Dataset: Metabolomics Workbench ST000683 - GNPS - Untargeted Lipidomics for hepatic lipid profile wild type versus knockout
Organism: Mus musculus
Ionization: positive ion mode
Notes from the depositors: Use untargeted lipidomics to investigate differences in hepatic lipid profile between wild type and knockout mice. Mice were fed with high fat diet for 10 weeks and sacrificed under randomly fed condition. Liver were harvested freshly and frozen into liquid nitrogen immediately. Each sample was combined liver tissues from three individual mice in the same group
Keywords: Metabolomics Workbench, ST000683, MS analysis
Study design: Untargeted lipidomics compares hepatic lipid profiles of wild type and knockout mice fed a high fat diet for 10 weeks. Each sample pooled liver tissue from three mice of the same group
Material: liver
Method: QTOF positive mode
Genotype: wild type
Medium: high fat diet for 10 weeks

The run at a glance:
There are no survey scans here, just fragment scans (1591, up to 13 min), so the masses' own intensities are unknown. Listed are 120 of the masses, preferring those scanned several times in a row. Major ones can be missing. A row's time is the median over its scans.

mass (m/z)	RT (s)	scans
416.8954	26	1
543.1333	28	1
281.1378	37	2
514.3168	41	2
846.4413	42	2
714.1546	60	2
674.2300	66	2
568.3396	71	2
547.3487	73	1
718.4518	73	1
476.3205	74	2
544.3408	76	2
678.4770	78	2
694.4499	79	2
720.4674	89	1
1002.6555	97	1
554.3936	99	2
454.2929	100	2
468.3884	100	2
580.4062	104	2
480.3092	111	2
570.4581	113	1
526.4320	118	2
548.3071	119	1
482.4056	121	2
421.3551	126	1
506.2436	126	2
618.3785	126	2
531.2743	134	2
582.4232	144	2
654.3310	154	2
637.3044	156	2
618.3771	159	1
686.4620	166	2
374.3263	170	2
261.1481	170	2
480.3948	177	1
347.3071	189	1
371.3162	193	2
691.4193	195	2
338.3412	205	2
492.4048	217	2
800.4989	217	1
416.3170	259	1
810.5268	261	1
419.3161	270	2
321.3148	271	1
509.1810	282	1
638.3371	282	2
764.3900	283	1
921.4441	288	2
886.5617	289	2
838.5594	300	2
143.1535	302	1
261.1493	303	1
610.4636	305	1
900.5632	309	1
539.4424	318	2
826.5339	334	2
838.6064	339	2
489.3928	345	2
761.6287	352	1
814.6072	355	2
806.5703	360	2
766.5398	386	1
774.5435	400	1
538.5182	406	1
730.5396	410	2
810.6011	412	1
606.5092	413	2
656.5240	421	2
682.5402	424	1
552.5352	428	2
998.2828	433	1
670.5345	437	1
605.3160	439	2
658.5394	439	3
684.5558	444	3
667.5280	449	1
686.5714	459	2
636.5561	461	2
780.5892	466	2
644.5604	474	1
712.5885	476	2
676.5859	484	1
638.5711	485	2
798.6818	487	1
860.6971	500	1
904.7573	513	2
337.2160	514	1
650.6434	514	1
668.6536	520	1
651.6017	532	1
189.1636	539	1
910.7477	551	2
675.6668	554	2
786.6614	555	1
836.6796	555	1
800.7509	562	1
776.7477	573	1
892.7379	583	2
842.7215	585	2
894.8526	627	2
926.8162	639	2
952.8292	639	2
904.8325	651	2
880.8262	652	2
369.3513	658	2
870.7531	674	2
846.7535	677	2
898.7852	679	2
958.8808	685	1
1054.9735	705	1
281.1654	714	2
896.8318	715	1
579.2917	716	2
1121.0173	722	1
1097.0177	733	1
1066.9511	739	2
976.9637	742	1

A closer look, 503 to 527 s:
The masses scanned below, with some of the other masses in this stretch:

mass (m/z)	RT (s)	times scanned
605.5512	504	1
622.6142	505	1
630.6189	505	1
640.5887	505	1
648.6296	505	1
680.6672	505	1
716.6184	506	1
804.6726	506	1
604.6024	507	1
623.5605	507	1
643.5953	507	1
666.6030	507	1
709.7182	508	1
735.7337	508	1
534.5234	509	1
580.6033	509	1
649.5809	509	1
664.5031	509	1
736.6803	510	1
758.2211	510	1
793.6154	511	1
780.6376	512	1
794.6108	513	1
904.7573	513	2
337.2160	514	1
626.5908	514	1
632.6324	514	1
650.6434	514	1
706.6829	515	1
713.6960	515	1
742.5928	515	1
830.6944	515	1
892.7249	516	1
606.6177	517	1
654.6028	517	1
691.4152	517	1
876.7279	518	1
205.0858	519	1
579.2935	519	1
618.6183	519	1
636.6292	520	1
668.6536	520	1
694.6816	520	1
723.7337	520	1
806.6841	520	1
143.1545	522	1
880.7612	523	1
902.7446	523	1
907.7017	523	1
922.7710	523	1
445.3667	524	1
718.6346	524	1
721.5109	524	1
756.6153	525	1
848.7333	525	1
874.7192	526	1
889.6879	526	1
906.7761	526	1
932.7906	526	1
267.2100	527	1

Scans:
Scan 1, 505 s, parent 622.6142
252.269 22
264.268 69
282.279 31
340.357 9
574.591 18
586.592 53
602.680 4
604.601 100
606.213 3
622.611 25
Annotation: Level 3: Cer 18:1;O2/22:0 | C40H79NO3 | [M+H]+. Double-bond positions are not determined.
Fragment ions:
m/z 622.611 precursor
m/z 604.601 C40H78NO2+
m/z 586.592 C40H76NO+
m/z 574.591 C39H76NO+
m/z 340.357 C22H46NO+
m/z 282.279 C18H36NO+
m/z 264.268 C18H34N+
m/z 252.269 C17H34N+

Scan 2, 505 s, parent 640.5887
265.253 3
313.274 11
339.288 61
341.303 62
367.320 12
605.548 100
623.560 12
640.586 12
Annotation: Level 3: DG 18:0_18:1 | C39H74O5 | [M+NH4]+. Chain lengths come from the fragments; sn-positions and double-bond positions are open.
Fragment ions:
m/z 640.586 precursor
m/z 623.560 C39H75O5+
m/z 605.548 C39H73O4+
m/z 367.320 C23H43O3+
m/z 341.303 C21H41O3+
m/z 339.288 C21H39O3+
m/z 313.274 C19H37O3+

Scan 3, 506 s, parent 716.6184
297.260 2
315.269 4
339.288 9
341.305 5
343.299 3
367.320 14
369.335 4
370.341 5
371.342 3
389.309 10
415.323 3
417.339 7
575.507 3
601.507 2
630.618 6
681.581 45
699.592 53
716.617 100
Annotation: Ion C45H82NO5+, likely [M+NH4]+ of C45H78O5; structure open.
Fragment ions:
m/z 716.617 precursor
m/z 699.592 C45H79O5+
m/z 681.581 C45H77O4+
m/z 630.618 C42H80NO2+
m/z 417.339 C27H45O3+
m/z 415.323 C27H43O3+
m/z 389.309 C28H39N+•
m/z 369.335 C23H45O3+
m/z 367.320 C23H43O3+
m/z 343.299 C24H39O+
m/z 341.305 C21H41O3+
m/z 339.288 C21H39O3+
m/z 315.269 C22H35O+

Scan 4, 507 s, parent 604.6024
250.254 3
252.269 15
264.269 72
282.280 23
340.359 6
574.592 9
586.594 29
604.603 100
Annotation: Comes out with scan 1, and the two masses fit one molecule, C40H79NO3, as [M+H]+ there and [M+H-H2O]+ here. So this ion is probably C40H78NO2+.
Fragment ions:
m/z 604.603 precursor
m/z 586.594 C40H76NO+
m/z 574.592 C39H76NO+
m/z 340.359 C22H46NO+
m/z 282.280 C18H36NO+
m/z 264.269 C18H34N+
m/z 252.269 C17H34N+
m/z 250.254 C17H32N+

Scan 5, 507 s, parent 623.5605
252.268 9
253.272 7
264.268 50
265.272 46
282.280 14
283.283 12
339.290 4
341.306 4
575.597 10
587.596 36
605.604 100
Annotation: Comes out with scan 2, and together they fit one molecule, C39H74O5, as [M+NH4]+ there and [M+H]+ here. So this ion is probably C39H75O5+.

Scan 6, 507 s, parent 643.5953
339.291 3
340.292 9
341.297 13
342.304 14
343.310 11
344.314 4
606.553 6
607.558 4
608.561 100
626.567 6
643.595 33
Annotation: Ion formula probably C38H79N2O5+.
Fragment ions:
m/z 643.595 precursor
m/z 608.561 C38H74NO4+
m/z 343.310 C23H39N2+
m/z 342.304 C23H38N2+•
m/z 341.297 C23H37N2+

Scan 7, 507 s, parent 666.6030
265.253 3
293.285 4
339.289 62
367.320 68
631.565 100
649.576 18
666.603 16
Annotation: The fragments point to diacylglycerol: DG 18:1_20:1, C41H76O5, [M+NH4]+. Double-bond positions are not determined.
Fragment ions:
m/z 666.603 precursor
m/z 649.576 C41H77O5+
m/z 631.565 C41H75O4+
m/z 367.320 C23H43O3+
m/z 339.289 C21H39O3+

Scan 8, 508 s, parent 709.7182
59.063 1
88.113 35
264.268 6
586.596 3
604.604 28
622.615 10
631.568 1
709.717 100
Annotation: Fragments with one fitting formula: 88.113 C5H14N+. Tentative formulas, best first: C45H93N2O3+ 0.35.

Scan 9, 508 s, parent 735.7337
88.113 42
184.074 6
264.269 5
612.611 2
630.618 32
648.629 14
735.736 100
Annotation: Fragments with one fitting formula: 88.113 C5H14N+. Tentative formulas, best first: C47H95N2O3+ 0.22.

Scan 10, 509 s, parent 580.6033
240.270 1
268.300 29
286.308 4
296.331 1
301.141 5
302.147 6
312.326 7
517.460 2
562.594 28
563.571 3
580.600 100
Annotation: Ion C38H78NO2+, likely [M+H]+ of C38H77NO2; structure open.
Candidates for C38H77NO2 [M+H]+, with the chance of each:
0.29 N-[(2S,3R)-3-hydroxyoctadecan-2-yl]icosanamide, CCCCCCCCCCCCCCCCCCCC(=O)NC(C)C(O)CCCCCCCCCCCCCCC
0.10 N-(1-hydroxyoctadecan-2-yl)icosanamide, CCCCCCCCCCCCCCCCCCCC(=O)NC(CO)CCCCCCCCCCCCCCCC
0.61 something else
Fragment ions:
m/z 580.600 precursor
m/z 562.594 C38H76NO+
m/z 312.326 C20H42NO+
m/z 268.300 C18H38N+

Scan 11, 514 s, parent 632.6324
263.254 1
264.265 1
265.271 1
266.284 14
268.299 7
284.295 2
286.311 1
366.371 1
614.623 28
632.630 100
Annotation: Composition C42H82NO2+; not identified further.
Fragment ions:
m/z 632.630 precursor
m/z 614.623 C42H80NO+
m/z 284.295 C18H38NO+
m/z 268.299 C18H38N+
m/z 266.284 C18H36N+

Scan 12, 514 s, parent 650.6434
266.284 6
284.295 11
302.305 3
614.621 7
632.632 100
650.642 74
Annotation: Tentatively the lipid Cer 42:1;O2 (C42H83NO3, [M+H]+).
Fragment ions:
m/z 650.642 precursor
m/z 632.632 C42H82NO2+
m/z 614.621 C42H80NO+
m/z 284.295 C18H38NO+
m/z 266.284 C18H36N+

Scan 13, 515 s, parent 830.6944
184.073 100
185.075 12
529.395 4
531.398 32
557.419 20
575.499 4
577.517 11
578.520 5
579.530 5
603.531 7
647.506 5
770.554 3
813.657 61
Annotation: [M+H]+ of PC O-40:1, C48H96NO7P (rule-based lipid annotation). Only the total of carbons and double bonds is known.
Fragment ions:
m/z 577.517 C37H69O4+
m/z 184.073 C5H15NO4P+

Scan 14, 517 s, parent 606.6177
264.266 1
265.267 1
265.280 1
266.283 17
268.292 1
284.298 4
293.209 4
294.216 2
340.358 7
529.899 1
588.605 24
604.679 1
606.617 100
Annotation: Tentatively the lipid Cer 40:0;O2 (C40H81NO3, [M+H-H2O]+). This ion alone may not settle the call.
Fragment ions:
m/z 606.617 precursor
m/z 588.605 C40H78NO+
m/z 340.358 C22H46NO+
m/z 266.283 C18H36N+

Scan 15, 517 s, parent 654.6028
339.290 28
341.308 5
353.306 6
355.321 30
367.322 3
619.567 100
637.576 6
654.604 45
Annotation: Lipid: DG 18:1_19:0 (C40H76O5, [M+NH4]+).
Fragment ions:
m/z 654.604 precursor
m/z 637.576 C40H77O5+
m/z 619.567 C40H75O4+
m/z 355.321 C22H43O3+
m/z 353.306 C22H41O3+
m/z 339.290 C21H39O3+

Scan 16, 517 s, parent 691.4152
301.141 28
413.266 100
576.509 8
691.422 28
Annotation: Ion C40H60NaO8+, likely [M+Na]+ of C40H60O8; structure open.
Fragment ions:
m/z 691.422 precursor
m/z 301.141 C16H22NaO4+

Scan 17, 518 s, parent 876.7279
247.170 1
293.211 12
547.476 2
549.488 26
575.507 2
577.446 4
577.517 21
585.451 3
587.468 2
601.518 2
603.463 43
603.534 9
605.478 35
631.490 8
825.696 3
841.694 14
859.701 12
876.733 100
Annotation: Ion formula probably C53H98NO8+.
Fragment ions:
m/z 876.733 precursor
m/z 859.701 C53H95O8+
m/z 841.694 C53H93O7+
m/z 631.490 C39H67O6+
m/z 605.478 C37H65O6+
m/z 603.534 C39H71O4+
m/z 603.463 C37H63O6+
m/z 601.518 C39H69O4+
m/z 587.468 C37H63O5+
m/z 577.517 C37H69O4+
m/z 577.446 C35H61O6+
m/z 575.507 C37H67O4+
m/z 549.488 C35H65O4+
m/z 293.211 C18H29O3+

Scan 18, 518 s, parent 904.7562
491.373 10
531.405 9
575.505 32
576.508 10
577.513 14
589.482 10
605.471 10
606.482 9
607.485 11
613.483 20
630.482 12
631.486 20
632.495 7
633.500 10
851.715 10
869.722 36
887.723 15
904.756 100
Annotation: Composition C55H102NO8+; not identified further.
Fragment ions:
m/z 904.756 precursor
m/z 869.722 C55H97O7+
m/z 851.715 C55H95O6+
m/z 633.500 C38H67NO6+•
m/z 630.482 C39H66O6+•
m/z 606.482 C37H66O6+•
m/z 589.482 C37H65O5+
m/z 575.505 C37H67O4+
m/z 531.405 C33H55O5+
m/z 491.373 C30H51O5+

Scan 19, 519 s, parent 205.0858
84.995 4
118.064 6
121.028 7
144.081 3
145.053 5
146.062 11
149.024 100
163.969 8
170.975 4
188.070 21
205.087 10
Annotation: [M+H-H2O]+ of C12H14O4; a weak lead is Monobutyl phthalate, CCCCOC(=O)c1ccccc1C(=O)O or something close to it.
Candidates for C12H14O4 [M+H-H2O]+, with the chance of each:
0.35 Monobutyl phthalate, CCCCOC(=O)c1ccccc1C(=O)O
0.65 something else
Fragment ions:
m/z 205.087 precursor
m/z 149.024 C8H5O3+
m/z 121.028 C7H5O2+

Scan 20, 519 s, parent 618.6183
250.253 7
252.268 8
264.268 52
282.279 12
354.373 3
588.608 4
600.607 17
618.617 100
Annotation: Composition C41H80NO2+; not identified further. Class: Sphingolipids.
Fragment ions:
m/z 618.617 precursor
m/z 600.607 C41H78NO+
m/z 588.608 C40H78NO+
m/z 354.373 C23H48NO+
m/z 282.279 C18H36NO+
m/z 264.268 C18H34N+
m/z 252.268 C17H34N+
m/z 250.253 C17H32N+

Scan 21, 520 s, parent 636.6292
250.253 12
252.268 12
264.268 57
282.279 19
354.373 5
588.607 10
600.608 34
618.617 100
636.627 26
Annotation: [M+H]+ of Cer 18:1;O2/23:0, C41H81NO3 (rule-based lipid annotation). Double-bond positions are not determined.
Fragment ions:
m/z 636.627 precursor
m/z 618.617 C41H80NO2+
m/z 600.608 C41H78NO+
m/z 588.607 C40H78NO+
m/z 354.373 C23H48NO+
m/z 282.279 C18H36NO+
m/z 264.268 C18H34N+
m/z 252.268 C17H34N+
m/z 250.253 C17H32N+

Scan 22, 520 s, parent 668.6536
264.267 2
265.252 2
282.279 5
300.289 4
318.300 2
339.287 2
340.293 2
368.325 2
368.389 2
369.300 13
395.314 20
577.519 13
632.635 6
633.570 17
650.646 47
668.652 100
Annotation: Ion C42H86NO4+, likely [M+H]+ of C42H85NO4; structure open.

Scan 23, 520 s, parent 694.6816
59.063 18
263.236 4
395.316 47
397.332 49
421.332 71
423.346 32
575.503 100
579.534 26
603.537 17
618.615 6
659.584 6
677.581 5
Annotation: Likely inorganic or metal-containing ion. A better scan would help confirm this.

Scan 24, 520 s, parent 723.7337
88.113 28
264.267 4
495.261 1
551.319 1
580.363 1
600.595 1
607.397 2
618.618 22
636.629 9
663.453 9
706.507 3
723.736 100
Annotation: Fragments with one fitting formula: 88.113 C5H14N+. Tentative formulas, best first: C46H95N2O3+ 0.24.

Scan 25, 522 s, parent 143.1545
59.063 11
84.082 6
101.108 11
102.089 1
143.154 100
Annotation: Ion C8H19N2+, likely [M+H]+ of C8H18N2; structure open.

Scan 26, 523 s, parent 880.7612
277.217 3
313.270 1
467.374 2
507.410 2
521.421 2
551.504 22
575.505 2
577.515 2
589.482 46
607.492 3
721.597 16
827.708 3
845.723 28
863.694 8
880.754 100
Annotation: Composition C53H102NO8+; not identified further.
Fragment ions:
m/z 880.754 precursor
m/z 845.723 C53H97O7+
m/z 827.708 C53H95O6+
m/z 721.597 C44H81O7+
m/z 607.492 C37H67O6+
m/z 575.505 C37H67O4+
m/z 551.504 C35H67O4+
m/z 467.374 C28H51O5+
m/z 277.217 C18H29O2+

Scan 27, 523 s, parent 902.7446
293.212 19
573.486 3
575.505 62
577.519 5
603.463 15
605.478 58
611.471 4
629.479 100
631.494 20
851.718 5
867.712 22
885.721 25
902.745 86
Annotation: Ion formula probably C55H100NO8+.
Fragment ions:
m/z 902.745 precursor
m/z 885.721 C55H97O8+
m/z 867.712 C55H95O7+
m/z 631.494 C39H67O6+
m/z 629.479 C39H65O6+
m/z 605.478 C37H65O6+
m/z 603.463 C37H63O6+
m/z 577.519 C37H69O4+
m/z 575.505 C37H67O4+
m/z 293.212 C18H29O3+

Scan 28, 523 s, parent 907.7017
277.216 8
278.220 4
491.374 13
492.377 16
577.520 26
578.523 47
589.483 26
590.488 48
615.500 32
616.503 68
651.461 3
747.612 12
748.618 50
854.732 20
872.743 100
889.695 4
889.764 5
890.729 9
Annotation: Composition C55H96NaO8+; not identified further. This ion alone may not settle the call.
Fragment ions:
m/z 615.500 C39H67O5+
m/z 491.374 C30H51O5+
m/z 277.216 C18H29O2+

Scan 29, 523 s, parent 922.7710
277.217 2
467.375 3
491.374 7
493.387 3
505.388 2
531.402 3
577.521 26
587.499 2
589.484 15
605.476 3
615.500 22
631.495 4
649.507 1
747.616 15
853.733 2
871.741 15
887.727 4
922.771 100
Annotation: Ion formula probably C55H104NO9+.
Fragment ions:
m/z 922.771 precursor
m/z 747.616 C46H83O7+
m/z 649.507 C39H69O7+
m/z 605.476 C37H65O6+
m/z 589.484 C37H65O5+
m/z 577.521 C37H69O4+
m/z 505.388 C31H53O5+
m/z 493.387 C30H53O5+
m/z 491.374 C30H51O5+
m/z 467.375 C28H51O5+
m/z 277.217 C18H29O2+

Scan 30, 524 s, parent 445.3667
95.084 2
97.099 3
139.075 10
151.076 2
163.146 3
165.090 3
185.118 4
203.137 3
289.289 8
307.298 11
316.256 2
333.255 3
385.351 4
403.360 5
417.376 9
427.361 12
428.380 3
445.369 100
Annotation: Likely siloxane background ion. A better scan would help confirm this.

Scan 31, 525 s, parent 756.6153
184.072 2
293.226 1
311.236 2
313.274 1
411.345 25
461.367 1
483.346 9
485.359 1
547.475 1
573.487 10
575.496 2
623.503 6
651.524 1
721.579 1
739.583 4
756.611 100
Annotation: Level 3: TG 44:6 | C47H78O6 | [M+NH4]+.
Fragment ions:
m/z 756.611 precursor
m/z 739.583 C47H79O6+
m/z 623.503 C41H67O4+
m/z 573.487 C37H65O4+
m/z 483.346 C31H47O4+
m/z 411.345 C25H47O4+
m/z 313.274 C19H37O3+
m/z 311.236 C22H31O+
m/z 293.226 C22H29+

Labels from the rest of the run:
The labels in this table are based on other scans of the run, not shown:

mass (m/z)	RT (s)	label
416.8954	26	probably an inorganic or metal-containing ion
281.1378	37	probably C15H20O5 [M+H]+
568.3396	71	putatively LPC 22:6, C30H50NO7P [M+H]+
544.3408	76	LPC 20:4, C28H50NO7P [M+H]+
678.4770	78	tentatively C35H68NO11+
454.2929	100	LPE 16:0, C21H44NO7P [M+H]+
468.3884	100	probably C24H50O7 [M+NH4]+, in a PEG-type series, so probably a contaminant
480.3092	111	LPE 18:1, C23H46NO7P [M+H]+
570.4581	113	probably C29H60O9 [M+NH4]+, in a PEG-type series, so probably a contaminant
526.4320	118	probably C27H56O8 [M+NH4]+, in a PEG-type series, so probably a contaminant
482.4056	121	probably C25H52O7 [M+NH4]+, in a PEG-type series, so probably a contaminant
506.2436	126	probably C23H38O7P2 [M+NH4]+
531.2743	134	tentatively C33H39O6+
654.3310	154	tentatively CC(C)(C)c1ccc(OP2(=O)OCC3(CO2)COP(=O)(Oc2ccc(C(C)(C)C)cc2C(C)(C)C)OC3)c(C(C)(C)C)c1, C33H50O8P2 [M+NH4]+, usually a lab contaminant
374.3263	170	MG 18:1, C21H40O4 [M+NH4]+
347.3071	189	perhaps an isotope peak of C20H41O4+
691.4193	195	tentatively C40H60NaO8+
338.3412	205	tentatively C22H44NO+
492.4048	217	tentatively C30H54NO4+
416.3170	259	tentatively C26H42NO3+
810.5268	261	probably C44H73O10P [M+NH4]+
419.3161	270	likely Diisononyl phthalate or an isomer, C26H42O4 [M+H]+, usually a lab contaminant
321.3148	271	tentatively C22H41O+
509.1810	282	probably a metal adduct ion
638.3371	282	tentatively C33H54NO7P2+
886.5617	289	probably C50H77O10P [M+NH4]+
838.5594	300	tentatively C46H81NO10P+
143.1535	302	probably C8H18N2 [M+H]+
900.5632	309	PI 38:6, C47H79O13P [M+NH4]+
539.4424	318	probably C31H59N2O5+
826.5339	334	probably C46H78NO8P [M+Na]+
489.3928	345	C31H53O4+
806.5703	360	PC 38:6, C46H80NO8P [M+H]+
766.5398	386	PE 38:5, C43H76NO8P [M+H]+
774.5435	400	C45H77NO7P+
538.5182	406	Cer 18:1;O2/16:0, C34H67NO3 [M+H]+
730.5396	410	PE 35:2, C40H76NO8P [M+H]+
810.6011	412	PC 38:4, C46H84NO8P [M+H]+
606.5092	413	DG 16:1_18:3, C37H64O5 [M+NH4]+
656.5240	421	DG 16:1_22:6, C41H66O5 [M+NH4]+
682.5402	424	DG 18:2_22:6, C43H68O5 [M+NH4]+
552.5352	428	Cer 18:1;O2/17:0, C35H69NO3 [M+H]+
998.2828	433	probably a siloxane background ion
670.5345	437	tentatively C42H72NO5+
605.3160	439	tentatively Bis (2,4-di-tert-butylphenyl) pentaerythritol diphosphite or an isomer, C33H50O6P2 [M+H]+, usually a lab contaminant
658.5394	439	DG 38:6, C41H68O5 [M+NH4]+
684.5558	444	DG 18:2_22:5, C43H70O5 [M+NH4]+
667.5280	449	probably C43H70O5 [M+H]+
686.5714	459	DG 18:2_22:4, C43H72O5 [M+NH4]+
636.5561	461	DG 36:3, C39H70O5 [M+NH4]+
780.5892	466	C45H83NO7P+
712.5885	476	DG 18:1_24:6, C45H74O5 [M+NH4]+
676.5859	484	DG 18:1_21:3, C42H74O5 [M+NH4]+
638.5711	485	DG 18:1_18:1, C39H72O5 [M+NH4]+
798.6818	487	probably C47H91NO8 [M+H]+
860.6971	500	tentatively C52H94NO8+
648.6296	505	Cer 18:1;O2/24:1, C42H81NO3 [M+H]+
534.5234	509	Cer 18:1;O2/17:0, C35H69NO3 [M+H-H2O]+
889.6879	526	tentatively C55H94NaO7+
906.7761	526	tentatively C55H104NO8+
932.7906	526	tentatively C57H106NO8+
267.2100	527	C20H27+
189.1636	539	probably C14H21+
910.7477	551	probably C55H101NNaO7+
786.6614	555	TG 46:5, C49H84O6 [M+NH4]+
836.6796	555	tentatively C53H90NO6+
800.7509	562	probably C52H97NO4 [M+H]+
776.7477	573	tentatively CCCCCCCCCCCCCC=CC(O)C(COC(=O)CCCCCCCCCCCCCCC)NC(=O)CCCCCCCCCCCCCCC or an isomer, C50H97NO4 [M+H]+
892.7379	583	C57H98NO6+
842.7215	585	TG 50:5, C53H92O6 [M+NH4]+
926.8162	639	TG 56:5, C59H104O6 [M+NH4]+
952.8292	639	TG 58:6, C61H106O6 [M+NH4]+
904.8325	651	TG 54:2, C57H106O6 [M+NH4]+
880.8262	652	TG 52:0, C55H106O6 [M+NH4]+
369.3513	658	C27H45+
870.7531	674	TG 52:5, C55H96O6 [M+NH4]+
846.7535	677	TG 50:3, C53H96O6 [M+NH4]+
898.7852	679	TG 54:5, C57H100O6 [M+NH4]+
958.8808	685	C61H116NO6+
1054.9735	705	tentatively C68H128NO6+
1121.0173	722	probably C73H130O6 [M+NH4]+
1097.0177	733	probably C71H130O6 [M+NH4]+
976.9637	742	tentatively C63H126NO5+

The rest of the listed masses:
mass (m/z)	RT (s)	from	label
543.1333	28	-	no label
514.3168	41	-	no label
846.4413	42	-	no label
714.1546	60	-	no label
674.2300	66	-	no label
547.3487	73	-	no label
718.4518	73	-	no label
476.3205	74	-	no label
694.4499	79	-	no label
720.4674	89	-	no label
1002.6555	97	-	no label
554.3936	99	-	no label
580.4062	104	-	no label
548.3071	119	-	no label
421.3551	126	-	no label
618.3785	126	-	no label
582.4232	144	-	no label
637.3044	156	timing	probably [M+H]+ of the molecule that gives 654.3310 (C33H50O8P2), usually a lab contaminant
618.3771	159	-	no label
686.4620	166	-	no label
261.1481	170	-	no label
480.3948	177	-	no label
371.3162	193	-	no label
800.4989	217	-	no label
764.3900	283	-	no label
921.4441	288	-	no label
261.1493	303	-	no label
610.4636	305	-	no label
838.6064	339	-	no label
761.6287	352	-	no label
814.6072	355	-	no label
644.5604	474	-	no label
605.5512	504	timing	probably [M+H-H2O]+ of the molecule that gives 640.5887 (DG 18:0_18:1)
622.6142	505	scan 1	Cer 18:1;O2/22:0, C40H79NO3 [M+H]+
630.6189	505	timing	probably [M+H-H2O]+ of the molecule that gives 648.6296 (Cer 18:1;O2/24:1)
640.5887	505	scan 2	DG 18:0_18:1, C39H74O5 [M+NH4]+
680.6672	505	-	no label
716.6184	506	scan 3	probably C45H78O5 [M+NH4]+
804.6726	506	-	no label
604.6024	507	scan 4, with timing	probably [M+H-H2O]+ of the molecule that gives 622.6142 (Cer 18:1;O2/22:0)
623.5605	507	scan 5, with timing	probably [M+H]+ of the molecule that gives 640.5887 (DG 18:0_18:1)
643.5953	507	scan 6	tentatively C38H79N2O5+
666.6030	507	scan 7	DG 18:1_20:1, C41H76O5 [M+NH4]+
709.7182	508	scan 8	no label
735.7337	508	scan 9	no label
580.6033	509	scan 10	probably C38H77NO2 [M+H]+
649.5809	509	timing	probably [M+H]+ of the molecule that gives 666.6030 (DG 18:1_20:1)
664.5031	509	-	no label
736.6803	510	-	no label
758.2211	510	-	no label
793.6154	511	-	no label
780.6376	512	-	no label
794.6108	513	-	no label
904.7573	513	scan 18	C55H102NO8+
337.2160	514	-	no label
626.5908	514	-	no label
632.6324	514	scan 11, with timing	probably [M+H-H2O]+ of the molecule that gives 650.6434 (tentatively Cer 42:1;O2)
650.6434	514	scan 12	tentatively Cer 42:1;O2, C42H83NO3 [M+H]+
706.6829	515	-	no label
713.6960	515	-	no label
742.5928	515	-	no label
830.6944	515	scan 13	PC O-40:1, C48H96NO7P [M+H]+
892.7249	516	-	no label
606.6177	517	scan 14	tentatively Cer 40:0;O2, C40H81NO3 [M+H-H2O]+
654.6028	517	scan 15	DG 18:1_19:0, C40H76O5 [M+NH4]+
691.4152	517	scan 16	probably C40H60O8 [M+Na]+
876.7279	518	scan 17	tentatively C53H98NO8+
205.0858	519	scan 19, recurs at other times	tentatively Monobutyl phthalate or an isomer, C12H14O4 [M+H-H2O]+, usually a lab contaminant (perhaps background, or a peak's tail)
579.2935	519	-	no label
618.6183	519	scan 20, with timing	probably [M+H-H2O]+ of the molecule that gives 636.6292 (Cer 18:1;O2/23:0)
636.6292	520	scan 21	Cer 18:1;O2/23:0, C41H81NO3 [M+H]+
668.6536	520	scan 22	probably C42H85NO4 [M+H]+
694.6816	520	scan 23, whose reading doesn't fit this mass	no label
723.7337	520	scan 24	no label
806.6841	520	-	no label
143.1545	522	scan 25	probably C8H18N2 [M+H]+
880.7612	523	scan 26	C53H102NO8+
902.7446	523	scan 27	tentatively C55H100NO8+
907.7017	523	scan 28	probably C55H96NaO8+
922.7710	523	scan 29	tentatively C55H104NO9+
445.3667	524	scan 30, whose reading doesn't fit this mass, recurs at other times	no label (perhaps background, or a peak's tail)
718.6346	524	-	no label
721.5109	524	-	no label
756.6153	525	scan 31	TG 44:6, C47H78O6 [M+NH4]+
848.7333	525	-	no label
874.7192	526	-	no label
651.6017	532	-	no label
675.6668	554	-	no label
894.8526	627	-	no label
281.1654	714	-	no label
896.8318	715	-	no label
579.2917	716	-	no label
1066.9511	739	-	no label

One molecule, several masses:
- At 154 s, 2 masses probably come from one molecule, tentatively CC(C)(C)c1ccc(OP2(=O)OCC3(CO2)COP(=O)(Oc2ccc(C(C)(C)C)cc2C(C)(C)C)OC3)c(C(C)(C)C)c1 (C33H50O8P2), usually a lab contaminant: 654.3310 [M+NH4]+ and 637.3044 [M+H]+.
- At 505 s, 2 masses probably come from one molecule, Cer 18:1;O2/22:0 (C40H79NO3): 622.6142 [M+H]+ and 604.6024 [M+H-H2O]+.
- At 505 s, 3 masses probably come from one molecule, DG 18:0_18:1 (C39H74O5): 640.5887 [M+NH4]+, 623.5605 [M+H]+ and 605.5512 [M+H-H2O]+.
- At 505 s, 2 masses probably come from one molecule, Cer 18:1;O2/24:1 (C42H81NO3): 648.6296 [M+H]+ and 630.6189 [M+H-H2O]+.
- At 507 s, 2 masses probably come from one molecule, DG 18:1_20:1 (C41H76O5): 666.6030 [M+NH4]+ and 649.5809 [M+H]+.
- At 514 s, 2 masses probably come from one molecule, tentatively Cer 42:1;O2 (C42H83NO3): 650.6434 [M+H]+ and 632.6324 [M+H-H2O]+.
- At 520 s, 2 masses probably come from one molecule, Cer 18:1;O2/23:0 (C41H81NO3): 636.6292 [M+H]+ and 618.6183 [M+H-H2O]+.